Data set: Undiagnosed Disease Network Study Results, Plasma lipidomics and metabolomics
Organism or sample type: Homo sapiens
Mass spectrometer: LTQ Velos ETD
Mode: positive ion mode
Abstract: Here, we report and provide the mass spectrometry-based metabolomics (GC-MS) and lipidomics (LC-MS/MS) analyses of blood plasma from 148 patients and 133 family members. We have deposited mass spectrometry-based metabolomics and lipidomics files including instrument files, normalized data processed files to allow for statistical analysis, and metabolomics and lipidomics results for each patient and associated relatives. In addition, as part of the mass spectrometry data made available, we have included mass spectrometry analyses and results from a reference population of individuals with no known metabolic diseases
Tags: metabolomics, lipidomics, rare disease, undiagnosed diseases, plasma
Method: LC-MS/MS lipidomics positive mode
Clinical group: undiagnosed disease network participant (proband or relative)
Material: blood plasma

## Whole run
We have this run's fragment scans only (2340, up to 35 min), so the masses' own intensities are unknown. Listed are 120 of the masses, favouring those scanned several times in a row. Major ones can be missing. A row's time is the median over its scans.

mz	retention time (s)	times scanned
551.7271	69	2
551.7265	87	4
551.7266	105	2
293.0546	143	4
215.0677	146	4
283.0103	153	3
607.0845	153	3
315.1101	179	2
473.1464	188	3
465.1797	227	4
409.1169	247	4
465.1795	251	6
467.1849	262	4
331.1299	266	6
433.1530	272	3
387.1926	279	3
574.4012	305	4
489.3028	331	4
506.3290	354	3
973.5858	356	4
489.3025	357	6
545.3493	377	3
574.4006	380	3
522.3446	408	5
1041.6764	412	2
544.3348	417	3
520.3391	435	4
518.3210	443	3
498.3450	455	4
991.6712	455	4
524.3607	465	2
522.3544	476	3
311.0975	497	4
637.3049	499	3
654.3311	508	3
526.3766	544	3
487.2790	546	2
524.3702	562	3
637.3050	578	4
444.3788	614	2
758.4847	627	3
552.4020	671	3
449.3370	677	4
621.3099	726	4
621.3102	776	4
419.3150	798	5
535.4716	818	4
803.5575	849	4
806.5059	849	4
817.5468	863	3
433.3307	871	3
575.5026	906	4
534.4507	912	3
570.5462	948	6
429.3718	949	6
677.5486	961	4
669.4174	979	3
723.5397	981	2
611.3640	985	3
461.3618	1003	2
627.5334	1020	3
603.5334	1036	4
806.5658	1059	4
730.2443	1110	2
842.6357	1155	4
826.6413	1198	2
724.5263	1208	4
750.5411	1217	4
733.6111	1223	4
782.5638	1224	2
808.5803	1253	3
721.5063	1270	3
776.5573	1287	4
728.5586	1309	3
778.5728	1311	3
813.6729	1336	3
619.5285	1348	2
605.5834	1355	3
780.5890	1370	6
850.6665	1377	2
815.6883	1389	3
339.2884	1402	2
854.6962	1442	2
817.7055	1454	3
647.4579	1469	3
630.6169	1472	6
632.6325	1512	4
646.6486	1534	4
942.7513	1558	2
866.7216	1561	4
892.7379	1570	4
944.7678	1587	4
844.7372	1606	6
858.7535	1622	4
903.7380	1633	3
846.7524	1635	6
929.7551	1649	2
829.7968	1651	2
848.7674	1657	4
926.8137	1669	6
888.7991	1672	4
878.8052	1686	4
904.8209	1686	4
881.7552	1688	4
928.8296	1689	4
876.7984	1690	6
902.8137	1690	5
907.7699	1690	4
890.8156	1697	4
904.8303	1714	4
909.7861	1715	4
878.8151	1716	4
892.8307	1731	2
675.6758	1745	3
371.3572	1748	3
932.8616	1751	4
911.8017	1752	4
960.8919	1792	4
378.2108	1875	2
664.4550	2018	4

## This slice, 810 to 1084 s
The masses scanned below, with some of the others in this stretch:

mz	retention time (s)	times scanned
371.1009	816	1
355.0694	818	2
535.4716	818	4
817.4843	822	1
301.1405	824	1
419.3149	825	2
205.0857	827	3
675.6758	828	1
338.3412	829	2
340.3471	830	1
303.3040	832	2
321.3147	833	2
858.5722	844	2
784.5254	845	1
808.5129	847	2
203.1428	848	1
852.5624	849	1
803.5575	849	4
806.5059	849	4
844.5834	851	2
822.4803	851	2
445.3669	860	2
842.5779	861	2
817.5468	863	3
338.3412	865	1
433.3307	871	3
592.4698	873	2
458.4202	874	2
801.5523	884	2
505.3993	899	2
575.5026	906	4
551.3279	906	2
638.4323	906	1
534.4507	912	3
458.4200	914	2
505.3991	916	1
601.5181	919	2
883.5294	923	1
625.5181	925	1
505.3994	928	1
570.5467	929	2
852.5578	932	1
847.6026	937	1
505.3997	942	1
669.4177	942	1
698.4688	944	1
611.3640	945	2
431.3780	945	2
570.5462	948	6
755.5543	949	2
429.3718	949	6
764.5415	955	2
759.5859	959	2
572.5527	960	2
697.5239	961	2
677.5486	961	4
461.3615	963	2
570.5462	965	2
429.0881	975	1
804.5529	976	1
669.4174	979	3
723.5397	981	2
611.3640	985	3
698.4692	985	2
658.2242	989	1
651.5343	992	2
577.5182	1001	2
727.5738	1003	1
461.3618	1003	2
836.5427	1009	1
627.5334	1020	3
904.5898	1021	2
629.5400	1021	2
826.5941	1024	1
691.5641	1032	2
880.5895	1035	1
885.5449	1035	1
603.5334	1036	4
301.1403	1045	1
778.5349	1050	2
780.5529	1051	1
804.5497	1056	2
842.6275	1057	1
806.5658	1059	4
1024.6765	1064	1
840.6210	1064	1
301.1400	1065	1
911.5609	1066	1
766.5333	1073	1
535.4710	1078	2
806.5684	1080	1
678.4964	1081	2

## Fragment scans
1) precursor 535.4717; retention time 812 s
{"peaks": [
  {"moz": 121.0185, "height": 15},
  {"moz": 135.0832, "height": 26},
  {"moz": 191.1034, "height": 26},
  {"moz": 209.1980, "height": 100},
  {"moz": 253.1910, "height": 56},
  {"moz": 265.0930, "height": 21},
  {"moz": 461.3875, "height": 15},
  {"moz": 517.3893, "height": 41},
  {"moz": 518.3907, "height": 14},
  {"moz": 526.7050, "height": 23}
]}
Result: Composition C34H63O4+; not identified further. This scan alone may not settle the call. Some main peaks are unassigned, so the spectrum may be mixed.

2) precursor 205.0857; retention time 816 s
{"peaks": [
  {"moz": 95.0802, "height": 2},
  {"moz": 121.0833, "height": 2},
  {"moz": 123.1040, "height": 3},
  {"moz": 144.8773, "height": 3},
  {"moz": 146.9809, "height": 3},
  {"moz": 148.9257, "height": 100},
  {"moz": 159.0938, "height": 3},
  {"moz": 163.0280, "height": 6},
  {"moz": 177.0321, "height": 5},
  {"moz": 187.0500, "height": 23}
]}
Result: Ion formula probably C12H13O3+. This scan alone may not settle the call. Some main peaks are unassigned, so the spectrum may be mixed.

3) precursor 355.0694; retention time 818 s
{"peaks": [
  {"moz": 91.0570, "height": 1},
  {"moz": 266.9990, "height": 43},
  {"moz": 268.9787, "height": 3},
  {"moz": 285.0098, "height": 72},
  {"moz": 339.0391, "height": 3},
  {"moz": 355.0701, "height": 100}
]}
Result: Likely siloxane background ion.

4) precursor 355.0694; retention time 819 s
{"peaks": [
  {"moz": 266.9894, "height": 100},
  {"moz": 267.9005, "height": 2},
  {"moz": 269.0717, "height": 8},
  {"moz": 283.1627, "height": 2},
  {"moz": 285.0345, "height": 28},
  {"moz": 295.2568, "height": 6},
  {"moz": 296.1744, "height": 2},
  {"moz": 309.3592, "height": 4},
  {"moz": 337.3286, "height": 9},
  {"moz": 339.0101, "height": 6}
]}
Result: Likely siloxane background ion. This scan alone may not settle the call.

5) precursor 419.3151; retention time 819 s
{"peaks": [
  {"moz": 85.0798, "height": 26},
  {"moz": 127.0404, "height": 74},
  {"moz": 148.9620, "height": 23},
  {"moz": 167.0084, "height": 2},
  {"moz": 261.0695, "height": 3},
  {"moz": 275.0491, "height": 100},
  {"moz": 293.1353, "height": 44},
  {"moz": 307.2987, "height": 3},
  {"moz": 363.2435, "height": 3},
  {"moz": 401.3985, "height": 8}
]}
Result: Composition C26H43O4+; not identified further. This scan alone may not settle the call. Some main peaks are unassigned, so the spectrum may be mixed.

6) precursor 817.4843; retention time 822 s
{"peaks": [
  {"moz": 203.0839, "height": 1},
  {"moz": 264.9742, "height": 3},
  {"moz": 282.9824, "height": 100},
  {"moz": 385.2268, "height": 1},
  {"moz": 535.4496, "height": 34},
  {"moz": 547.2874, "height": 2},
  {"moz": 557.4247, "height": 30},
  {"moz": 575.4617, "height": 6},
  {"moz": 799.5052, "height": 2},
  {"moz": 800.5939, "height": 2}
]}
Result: Tentatively the lipid PI 31:1 (C40H75O13P, [M+Na]+). This scan alone may not settle the call.
Fragment ions:
- 282.9824 = C5H9NaO10P+

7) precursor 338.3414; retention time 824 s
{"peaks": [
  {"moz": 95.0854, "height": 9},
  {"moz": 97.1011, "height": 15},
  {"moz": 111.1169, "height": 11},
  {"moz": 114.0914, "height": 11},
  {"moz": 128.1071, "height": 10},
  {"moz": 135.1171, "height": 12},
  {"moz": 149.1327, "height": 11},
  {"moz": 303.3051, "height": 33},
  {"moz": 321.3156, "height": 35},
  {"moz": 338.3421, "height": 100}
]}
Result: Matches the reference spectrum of FA 22:1 amide: C22H43NO, ion [M+H]+. Class: fatty acid amide.
Fragment ions:
- 338.3421 = C22H44NO+ precursor
- 321.3156 = C22H41O+ (loss of NH3)
- 303.3051 = C22H39+ (loss of H2O + NH3)
- 149.1327 = C11H17+
- 135.1171 = C10H15+
- 128.1071 = C7H14NO+
- 114.0914 = C6H12NO+
- 111.1169 = C8H15+
- 97.1011 = C7H13+

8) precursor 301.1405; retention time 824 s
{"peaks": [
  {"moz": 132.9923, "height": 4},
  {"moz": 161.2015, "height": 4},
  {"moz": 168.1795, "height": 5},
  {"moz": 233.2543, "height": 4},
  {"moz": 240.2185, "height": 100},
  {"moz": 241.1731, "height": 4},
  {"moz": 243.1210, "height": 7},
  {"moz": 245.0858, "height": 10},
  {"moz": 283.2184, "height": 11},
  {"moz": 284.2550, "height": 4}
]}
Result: Ion formula probably C16H22NaO4+. This scan alone may not settle the call.

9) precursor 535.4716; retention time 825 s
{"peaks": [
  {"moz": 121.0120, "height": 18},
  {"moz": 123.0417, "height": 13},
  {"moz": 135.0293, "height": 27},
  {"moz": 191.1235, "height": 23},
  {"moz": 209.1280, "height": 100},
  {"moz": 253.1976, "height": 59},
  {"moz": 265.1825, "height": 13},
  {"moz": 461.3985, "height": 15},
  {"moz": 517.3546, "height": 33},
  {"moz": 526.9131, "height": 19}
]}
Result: Ion formula probably C34H63O4+. This scan alone may not settle the call.

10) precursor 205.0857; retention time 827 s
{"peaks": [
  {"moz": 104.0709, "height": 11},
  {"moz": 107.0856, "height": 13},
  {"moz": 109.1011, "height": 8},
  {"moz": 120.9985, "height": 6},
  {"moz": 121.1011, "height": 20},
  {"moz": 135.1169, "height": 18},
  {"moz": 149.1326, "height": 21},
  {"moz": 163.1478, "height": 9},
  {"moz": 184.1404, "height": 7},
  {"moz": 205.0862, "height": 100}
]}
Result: Composition C12H13O3+; not identified further. This scan alone may not settle the call.

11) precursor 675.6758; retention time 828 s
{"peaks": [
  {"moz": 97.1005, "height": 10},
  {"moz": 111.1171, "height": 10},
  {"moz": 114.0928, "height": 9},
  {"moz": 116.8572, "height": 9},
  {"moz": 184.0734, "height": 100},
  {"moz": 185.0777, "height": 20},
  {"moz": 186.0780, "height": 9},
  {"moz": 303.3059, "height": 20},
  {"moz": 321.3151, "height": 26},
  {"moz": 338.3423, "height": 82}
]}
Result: Comes out with scan 7, and together they fit one molecule, C22H43NO, as [M+H]+ there and [2M+H]+ here. Without that clue: Possibly a dimer of the ion at 338.3423. Small ions: 111.1171 C8H15+.

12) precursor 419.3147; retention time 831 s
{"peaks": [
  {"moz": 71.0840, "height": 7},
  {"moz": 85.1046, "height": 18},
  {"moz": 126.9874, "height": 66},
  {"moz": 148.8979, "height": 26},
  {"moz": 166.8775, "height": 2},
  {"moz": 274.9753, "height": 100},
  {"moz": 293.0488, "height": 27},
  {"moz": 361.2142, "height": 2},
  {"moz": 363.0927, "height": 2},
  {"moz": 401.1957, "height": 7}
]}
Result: Composition C26H43O4+; not identified further. This scan alone may not settle the call. Some main peaks are unassigned, so the spectrum may be mixed.

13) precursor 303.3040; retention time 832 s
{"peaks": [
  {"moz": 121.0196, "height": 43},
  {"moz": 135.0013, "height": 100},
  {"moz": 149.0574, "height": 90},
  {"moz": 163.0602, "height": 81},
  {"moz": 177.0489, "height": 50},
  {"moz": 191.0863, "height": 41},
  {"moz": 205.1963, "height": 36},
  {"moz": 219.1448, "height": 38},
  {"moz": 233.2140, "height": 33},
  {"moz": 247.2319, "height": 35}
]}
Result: Composition C22H39+; not identified further. This scan alone may not settle the call. Some main peaks are unassigned, so the spectrum may be mixed.

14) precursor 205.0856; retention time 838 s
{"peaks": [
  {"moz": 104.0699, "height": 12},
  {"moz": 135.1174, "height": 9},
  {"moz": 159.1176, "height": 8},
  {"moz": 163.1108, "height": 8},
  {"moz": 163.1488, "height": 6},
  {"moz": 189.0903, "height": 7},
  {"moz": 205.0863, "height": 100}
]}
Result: Ion formula probably C12H13O3+. This scan alone may not settle the call.

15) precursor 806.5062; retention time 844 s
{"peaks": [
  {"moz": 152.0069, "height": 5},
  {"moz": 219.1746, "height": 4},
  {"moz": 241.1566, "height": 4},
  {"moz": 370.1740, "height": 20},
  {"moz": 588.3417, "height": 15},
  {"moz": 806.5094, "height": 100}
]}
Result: [M+Na]+ of C48H69N3O6; a weak lead is CC(C)Cc1cc(Cn2c(=O)n(Cc3cc(CC(C)C)c(O)c(C(C)(C)C)c3)c(=O)n(Cc3cc(CC(C)C)c(O)c(C(C)(C)C)c3)c2=O)cc(C(C)(C)C)c1O or something close to it. Likely class: Benzene and substituted derivatives.
Fragment ions:
- 806.5094 = C48H69N3NaO6+ precursor
- 370.1740 = C18H25N3NaO4+
- 241.1566 = C15H22NaO+
- 219.1746 = C15H23O+
- 152.0069 = C3H3N3NaO3+

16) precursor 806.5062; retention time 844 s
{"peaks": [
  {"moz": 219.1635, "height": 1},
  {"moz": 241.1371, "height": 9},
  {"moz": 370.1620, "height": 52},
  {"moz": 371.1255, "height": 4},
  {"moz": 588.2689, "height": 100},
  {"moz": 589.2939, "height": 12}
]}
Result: Ion formula probably C48H69N3NaO6+. This scan alone may not settle the call.

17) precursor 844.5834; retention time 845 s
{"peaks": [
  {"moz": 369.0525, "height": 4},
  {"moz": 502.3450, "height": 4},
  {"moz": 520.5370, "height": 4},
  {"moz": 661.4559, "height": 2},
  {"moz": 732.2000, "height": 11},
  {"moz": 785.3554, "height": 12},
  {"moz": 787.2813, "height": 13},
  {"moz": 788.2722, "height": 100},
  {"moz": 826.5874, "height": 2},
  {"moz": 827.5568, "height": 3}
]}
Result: Ion formula probably C49H83NO8P+. This scan alone may not settle the call. Some main peaks are unassigned, so the spectrum may be mixed.

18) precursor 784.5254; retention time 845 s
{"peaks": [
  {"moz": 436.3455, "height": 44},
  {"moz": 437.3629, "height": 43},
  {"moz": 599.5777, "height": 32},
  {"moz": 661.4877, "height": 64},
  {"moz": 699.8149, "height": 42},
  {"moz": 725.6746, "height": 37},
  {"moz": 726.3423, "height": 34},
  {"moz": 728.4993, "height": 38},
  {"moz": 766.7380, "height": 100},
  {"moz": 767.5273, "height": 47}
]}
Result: Elutes with scan 15, and together they fit one molecule, C48H69N3O6, as [M+Na]+ there and [M+H]+ here. The ion is then C48H70N3O6+.

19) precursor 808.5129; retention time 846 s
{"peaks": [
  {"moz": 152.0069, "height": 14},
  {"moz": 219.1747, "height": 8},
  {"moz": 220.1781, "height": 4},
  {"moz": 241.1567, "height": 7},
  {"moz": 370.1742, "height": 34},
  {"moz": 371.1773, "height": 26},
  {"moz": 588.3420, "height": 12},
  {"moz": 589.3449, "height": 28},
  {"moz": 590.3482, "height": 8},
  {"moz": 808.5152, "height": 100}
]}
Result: Ion formula probably C48H69N3NaO6+. The selected precursor is its M+2 isotope peak.

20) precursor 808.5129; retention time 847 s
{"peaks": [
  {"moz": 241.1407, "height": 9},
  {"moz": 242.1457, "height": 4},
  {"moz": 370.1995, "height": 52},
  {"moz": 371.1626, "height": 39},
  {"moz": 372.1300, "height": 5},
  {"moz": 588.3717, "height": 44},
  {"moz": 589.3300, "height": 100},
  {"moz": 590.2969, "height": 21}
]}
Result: Ion formula probably C48H69N3NaO6+. The selected precursor is its M+2 isotope peak.

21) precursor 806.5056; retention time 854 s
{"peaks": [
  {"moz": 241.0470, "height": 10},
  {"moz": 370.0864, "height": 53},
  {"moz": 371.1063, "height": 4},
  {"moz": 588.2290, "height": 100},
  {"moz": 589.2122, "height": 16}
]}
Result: Ion formula probably C48H69N3NaO6+. This scan alone may not settle the call. Some main peaks are unassigned, so the spectrum may be mixed.

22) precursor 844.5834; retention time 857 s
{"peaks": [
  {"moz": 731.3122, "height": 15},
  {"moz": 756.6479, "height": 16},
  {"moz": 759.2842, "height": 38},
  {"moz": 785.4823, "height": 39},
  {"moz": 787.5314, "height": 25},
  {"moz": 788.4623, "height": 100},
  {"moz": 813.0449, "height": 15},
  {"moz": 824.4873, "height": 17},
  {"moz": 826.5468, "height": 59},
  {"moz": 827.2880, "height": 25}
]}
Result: Ion formula probably C49H83NO8P+. Some main peaks are unassigned, so the spectrum may be mixed.

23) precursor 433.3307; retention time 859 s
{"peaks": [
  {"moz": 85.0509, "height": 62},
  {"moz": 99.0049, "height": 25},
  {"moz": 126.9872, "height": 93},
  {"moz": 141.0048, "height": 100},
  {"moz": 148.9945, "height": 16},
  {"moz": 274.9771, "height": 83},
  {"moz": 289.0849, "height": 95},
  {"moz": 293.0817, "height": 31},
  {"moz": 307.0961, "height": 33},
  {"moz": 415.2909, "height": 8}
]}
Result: Ion formula probably C27H45O4+. This scan alone may not settle the call. Some main peaks are unassigned, so the spectrum may be mixed.

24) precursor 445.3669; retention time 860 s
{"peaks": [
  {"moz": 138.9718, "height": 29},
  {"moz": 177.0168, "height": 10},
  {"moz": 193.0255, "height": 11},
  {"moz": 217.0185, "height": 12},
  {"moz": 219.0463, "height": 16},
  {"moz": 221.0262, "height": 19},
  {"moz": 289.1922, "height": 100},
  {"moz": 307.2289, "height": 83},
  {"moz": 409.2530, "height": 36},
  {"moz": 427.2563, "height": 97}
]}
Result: Ion formula probably C29H49O3+. This scan alone may not settle the call. Some main peaks are unassigned, so the spectrum may be mixed.

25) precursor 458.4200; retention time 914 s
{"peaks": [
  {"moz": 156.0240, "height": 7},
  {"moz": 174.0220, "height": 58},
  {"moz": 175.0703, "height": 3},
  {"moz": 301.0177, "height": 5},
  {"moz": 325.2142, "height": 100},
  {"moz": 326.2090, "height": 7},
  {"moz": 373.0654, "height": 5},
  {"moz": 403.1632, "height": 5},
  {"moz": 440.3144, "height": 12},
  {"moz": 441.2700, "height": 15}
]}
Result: Composition C27H56NO4+; not identified further. This scan alone may not settle the call. Some main peaks are unassigned, so the spectrum may be mixed.

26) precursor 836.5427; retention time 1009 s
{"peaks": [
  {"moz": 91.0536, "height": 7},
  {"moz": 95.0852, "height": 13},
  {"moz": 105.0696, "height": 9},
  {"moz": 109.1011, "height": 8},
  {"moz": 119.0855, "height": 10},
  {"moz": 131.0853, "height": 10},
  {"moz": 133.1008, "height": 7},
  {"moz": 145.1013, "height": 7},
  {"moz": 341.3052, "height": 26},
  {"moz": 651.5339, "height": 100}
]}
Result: PS 40:6, C46H78NO10P, [M+H]+; phosphatidylserine by its class-specific fragments.
Fragment ions:
- 341.3052 = C21H41O3+
- 145.1013 = C11H13+
- 133.1008 = C10H13+
- 131.0853 = C10H11+
- 119.0855 = C9H11+
- 109.1011 = C8H13+
- 105.0696 = C8H9+
- 95.0852 = C7H11+
- 91.0536 = C7H7+

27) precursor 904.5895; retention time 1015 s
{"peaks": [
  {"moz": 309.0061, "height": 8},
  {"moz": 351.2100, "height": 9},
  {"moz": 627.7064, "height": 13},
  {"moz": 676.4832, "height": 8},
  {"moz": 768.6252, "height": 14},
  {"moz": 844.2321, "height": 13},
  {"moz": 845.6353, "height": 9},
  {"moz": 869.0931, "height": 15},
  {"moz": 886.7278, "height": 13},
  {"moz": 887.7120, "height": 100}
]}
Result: Ion formula probably C47H87NO13P+. Some main peaks are unassigned, so the spectrum may be mixed.

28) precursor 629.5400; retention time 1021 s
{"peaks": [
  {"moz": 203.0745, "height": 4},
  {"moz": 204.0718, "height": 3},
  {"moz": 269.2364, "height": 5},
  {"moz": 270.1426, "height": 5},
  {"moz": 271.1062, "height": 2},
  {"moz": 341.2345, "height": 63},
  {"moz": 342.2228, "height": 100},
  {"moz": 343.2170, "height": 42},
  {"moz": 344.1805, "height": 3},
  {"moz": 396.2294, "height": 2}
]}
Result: Ion formula probably C41H71O4+. The selected precursor is its M+2 isotope peak.

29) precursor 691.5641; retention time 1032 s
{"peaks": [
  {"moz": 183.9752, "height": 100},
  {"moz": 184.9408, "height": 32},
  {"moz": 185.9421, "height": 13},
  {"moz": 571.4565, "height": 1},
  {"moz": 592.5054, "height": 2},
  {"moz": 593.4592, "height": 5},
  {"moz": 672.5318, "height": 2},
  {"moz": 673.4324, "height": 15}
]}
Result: Likely inorganic or metal-containing ion. This scan alone may not settle the call.

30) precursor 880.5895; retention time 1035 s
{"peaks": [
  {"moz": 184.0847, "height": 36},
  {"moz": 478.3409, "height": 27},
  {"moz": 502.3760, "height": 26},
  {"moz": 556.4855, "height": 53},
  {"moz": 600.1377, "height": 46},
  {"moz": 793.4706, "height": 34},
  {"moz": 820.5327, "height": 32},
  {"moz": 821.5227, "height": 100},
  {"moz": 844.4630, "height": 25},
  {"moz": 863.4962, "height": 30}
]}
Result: Ion formula probably C45H87NO13P+. This scan alone may not settle the call.

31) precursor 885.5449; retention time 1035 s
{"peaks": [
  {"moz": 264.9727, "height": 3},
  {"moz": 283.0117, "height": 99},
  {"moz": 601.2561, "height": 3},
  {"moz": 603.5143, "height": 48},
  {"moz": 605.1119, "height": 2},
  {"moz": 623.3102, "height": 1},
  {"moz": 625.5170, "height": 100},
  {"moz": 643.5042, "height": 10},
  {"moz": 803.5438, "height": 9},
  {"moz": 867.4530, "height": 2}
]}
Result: Ion C45H83NaO13P+, likely [M+Na]+ of C45H83O13P; structure open. This scan alone may not settle the call.
Fragment ions:
- 803.5438 = C43H80O11P+ (loss of C2H3NaO2)
- 603.5143 = C42H67O2+

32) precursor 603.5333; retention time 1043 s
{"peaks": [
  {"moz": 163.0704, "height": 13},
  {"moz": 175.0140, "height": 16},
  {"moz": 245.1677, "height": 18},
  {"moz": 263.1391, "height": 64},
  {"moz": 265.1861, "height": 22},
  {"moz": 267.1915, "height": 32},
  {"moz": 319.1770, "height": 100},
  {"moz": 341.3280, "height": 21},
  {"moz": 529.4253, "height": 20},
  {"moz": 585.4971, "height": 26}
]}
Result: Ion formula probably C39H71O4+. This scan alone may not settle the call. Some main peaks are unassigned, so the spectrum may be mixed.

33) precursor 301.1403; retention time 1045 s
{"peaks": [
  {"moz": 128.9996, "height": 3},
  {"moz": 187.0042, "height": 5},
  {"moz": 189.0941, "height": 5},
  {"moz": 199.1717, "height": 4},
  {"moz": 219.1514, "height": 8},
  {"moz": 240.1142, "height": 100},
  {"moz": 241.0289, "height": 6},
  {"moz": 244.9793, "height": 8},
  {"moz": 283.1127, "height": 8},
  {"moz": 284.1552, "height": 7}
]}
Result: Composition C16H22NaO4+; not identified further. This ion alone may not settle the call.

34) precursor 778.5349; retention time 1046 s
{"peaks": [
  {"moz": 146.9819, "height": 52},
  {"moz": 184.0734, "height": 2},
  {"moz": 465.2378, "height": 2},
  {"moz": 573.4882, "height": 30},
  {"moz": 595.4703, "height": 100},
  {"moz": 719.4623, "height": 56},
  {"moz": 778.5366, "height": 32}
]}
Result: Ion formula probably C42H78NNaO8P+. Likely class: Glycerophospholipids.
Fragment ions:
- 778.5366 = C42H78NNaO8P+ precursor
- 719.4623 = C39H69NaO8P+ (loss of C3H9N)
- 573.4882 = C37H65O4+
- 146.9819 = C2H5NaO4P+

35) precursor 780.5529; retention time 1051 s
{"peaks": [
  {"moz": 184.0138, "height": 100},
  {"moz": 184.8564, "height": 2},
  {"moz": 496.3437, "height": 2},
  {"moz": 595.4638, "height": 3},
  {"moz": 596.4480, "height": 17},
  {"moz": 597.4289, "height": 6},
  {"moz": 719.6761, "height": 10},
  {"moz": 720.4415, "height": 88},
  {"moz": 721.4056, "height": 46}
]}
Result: Ion formula probably C44H79NO8P+. This scan alone may not settle the call. Some main peaks are unassigned, so the spectrum may be mixed.

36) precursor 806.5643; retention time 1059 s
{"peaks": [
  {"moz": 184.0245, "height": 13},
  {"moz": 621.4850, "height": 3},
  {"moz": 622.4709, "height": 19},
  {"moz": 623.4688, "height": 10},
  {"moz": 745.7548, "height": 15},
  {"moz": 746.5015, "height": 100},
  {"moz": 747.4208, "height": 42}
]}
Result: Ion formula probably C46H81NO8P+. This scan alone may not settle the call. Some main peaks are unassigned, so the spectrum may be mixed.

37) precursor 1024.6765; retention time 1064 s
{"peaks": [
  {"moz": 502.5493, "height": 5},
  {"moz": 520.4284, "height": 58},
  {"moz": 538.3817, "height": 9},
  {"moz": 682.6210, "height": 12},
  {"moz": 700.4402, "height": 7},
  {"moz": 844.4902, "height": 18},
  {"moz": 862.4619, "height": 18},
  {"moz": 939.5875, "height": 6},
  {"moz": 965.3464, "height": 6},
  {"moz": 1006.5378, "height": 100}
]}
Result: Ion formula probably C52H98NO18+. This scan alone may not settle the call. Some main peaks are unassigned, so the spectrum may be mixed.

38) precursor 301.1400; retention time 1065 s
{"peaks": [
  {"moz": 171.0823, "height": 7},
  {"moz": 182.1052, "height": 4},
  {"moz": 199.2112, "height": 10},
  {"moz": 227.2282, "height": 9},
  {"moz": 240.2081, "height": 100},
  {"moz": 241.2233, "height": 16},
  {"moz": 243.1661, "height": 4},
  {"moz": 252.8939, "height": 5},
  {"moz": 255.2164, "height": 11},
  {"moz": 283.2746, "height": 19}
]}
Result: Composition C16H22NaO4+; not identified further. This ion alone may not settle the call.

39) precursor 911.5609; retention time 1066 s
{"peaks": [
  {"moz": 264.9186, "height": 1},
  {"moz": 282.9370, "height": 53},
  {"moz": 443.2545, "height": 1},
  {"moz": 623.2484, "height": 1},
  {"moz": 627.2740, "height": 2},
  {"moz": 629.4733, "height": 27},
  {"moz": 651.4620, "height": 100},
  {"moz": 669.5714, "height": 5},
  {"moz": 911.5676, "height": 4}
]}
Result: Ion formula probably C47H85NaO13P+. This scan alone may not settle the call.

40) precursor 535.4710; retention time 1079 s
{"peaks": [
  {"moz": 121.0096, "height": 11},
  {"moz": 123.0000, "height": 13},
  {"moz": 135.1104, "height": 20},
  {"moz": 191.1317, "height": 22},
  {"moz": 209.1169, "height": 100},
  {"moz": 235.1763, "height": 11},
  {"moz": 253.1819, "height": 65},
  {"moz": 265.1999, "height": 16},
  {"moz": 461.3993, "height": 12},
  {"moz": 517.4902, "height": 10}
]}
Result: Ion formula probably C34H63O4+.

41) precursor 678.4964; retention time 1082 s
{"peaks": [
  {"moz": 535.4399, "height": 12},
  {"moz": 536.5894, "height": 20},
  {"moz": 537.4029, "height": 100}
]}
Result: Ion formula probably C36H71NO8P+. The selected precursor is its M+2 isotope peak.

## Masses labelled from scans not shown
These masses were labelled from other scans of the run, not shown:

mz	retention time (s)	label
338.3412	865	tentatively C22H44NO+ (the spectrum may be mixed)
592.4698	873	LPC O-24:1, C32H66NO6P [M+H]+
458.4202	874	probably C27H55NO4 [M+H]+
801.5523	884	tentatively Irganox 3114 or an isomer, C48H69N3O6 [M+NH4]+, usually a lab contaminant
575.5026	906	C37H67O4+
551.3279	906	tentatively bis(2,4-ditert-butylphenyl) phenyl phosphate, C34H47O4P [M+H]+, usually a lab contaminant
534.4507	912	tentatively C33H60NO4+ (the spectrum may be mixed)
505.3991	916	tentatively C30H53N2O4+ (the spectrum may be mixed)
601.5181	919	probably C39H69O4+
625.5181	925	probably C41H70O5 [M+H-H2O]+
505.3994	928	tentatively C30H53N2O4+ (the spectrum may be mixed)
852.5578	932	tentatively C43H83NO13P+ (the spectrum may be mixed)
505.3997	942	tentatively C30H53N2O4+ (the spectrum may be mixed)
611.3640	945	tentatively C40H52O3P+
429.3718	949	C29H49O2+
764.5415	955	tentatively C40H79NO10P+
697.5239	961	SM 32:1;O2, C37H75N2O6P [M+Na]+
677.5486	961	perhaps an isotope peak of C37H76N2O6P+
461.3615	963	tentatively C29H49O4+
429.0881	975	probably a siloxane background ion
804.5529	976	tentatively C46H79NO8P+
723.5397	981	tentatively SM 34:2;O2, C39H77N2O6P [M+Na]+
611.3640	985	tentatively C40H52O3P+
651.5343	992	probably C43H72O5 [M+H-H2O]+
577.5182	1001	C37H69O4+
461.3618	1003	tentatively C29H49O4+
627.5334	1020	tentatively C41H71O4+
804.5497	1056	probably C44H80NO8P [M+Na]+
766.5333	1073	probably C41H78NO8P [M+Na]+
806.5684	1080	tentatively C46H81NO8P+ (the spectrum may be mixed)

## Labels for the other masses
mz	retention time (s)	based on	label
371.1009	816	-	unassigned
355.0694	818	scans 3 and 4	probably a siloxane background ion
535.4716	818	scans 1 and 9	probably C34H63O4+ (the spectrum may be mixed)
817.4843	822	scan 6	tentatively PI 31:1, C40H75O13P [M+Na]+
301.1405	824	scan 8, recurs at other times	tentatively C16H22NaO4+ (perhaps background, or a peak's tail)
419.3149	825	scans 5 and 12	probably C26H43O4+ (the spectrum may be mixed)
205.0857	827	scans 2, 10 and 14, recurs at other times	tentatively C12H13O3+ (the spectrum may be mixed) (perhaps background, or a peak's tail)
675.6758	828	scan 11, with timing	probably [2M+H]+ of the molecule that gives 338.3412 (putatively FA 22:1 amide), usually a lab contaminant
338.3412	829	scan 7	putatively FA 22:1 amide, C22H43NO [M+H]+, usually a lab contaminant
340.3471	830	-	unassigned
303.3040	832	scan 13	probably C22H39+ (the spectrum may be mixed)
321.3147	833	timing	probably [M+H-NH3]+ of the molecule that gives 338.3412 (putatively FA 22:1 amide), usually a lab contaminant
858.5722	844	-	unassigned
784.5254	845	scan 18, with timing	probably [M+H]+ of the molecule that gives 806.5059 (C48H69N3O6), usually a lab contaminant
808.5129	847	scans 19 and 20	perhaps an isotope peak of C48H69N3NaO6+
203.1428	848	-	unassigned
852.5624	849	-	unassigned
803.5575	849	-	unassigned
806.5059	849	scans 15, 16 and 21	tentatively CC(C)Cc1cc(Cn2c(=O)n(Cc3cc(CC(C)C)c(O)c(C(C)(C)C)c3)c(=O)n(Cc3cc(CC(C)C)c(O)c(C(C)(C)C)c3)c2=O)cc(C(C)(C)C)c1O or an isomer, C48H69N3O6 [M+Na]+, usually a lab contaminant
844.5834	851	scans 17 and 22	tentatively C49H83NO8P+ (the spectrum may be mixed)
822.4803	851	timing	probably [M+K]+ of the molecule that gives 806.5059 (C48H69N3O6), usually a lab contaminant
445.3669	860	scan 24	tentatively C29H49O3+ (the spectrum may be mixed)
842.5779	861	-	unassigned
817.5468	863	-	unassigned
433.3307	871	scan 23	tentatively C27H45O4+ (the spectrum may be mixed)
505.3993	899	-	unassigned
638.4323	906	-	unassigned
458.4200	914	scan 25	probably C27H56NO4+ (the spectrum may be mixed)
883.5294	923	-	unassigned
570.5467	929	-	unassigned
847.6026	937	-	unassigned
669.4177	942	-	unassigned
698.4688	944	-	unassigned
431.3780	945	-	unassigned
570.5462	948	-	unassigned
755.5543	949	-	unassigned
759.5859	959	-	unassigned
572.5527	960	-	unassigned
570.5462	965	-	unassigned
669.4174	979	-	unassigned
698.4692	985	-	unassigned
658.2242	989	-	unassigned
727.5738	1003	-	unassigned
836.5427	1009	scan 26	PS 40:6, C46H78NO10P [M+H]+
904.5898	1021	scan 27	tentatively C47H87NO13P+ (the spectrum may be mixed)
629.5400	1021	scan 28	perhaps an isotope peak of C41H71O4+
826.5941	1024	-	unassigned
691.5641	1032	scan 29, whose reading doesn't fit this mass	unassigned
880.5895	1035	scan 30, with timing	probably [M+NH4]+ of the molecule that gives 885.5449 (C45H83O13P)
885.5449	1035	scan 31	probably C45H83O13P [M+Na]+
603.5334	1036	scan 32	tentatively C39H71O4+ (the spectrum may be mixed)
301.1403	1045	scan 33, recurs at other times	probably C16H22NaO4+ (perhaps background, or a peak's tail)
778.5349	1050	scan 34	tentatively C42H78NNaO8P+
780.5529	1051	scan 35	tentatively C44H79NO8P+ (the spectrum may be mixed)
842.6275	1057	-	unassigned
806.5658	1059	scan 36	tentatively C46H81NO8P+ (the spectrum may be mixed)
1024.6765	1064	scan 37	tentatively C52H98NO18+ (the spectrum may be mixed)
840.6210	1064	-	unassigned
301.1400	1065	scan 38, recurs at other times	probably C16H22NaO4+ (perhaps background, or a peak's tail)
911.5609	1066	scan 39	tentatively C47H85NaO13P+
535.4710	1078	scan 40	tentatively C34H63O4+
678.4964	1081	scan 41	perhaps an isotope peak of C36H71NO8P+

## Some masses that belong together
- At 829 s, 3 masses probably come from one molecule, putatively FA 22:1 amide (C22H43NO), usually a lab contaminant: 338.3412 [M+H]+, 675.6758 [2M+H]+ and 321.3147 [M+H-NH3]+.
- At 849 s, 3 masses probably come from one molecule, tentatively CC(C)Cc1cc(Cn2c(=O)n(Cc3cc(CC(C)C)c(O)c(C(C)(C)C)c3)c(=O)n(Cc3cc(CC(C)C)c(O)c(C(C)(C)C)c3)c2=O)cc(C(C)(C)C)c1O or an isomer (C48H69N3O6), usually a lab contaminant: 806.5059 [M+Na]+, 784.5254 [M+H]+ and 822.4803 [M+K]+.
- At 1035 s, 2 masses probably come from one molecule, C45H83O13P: 885.5449 [M+Na]+ and 880.5895 [M+NH4]+.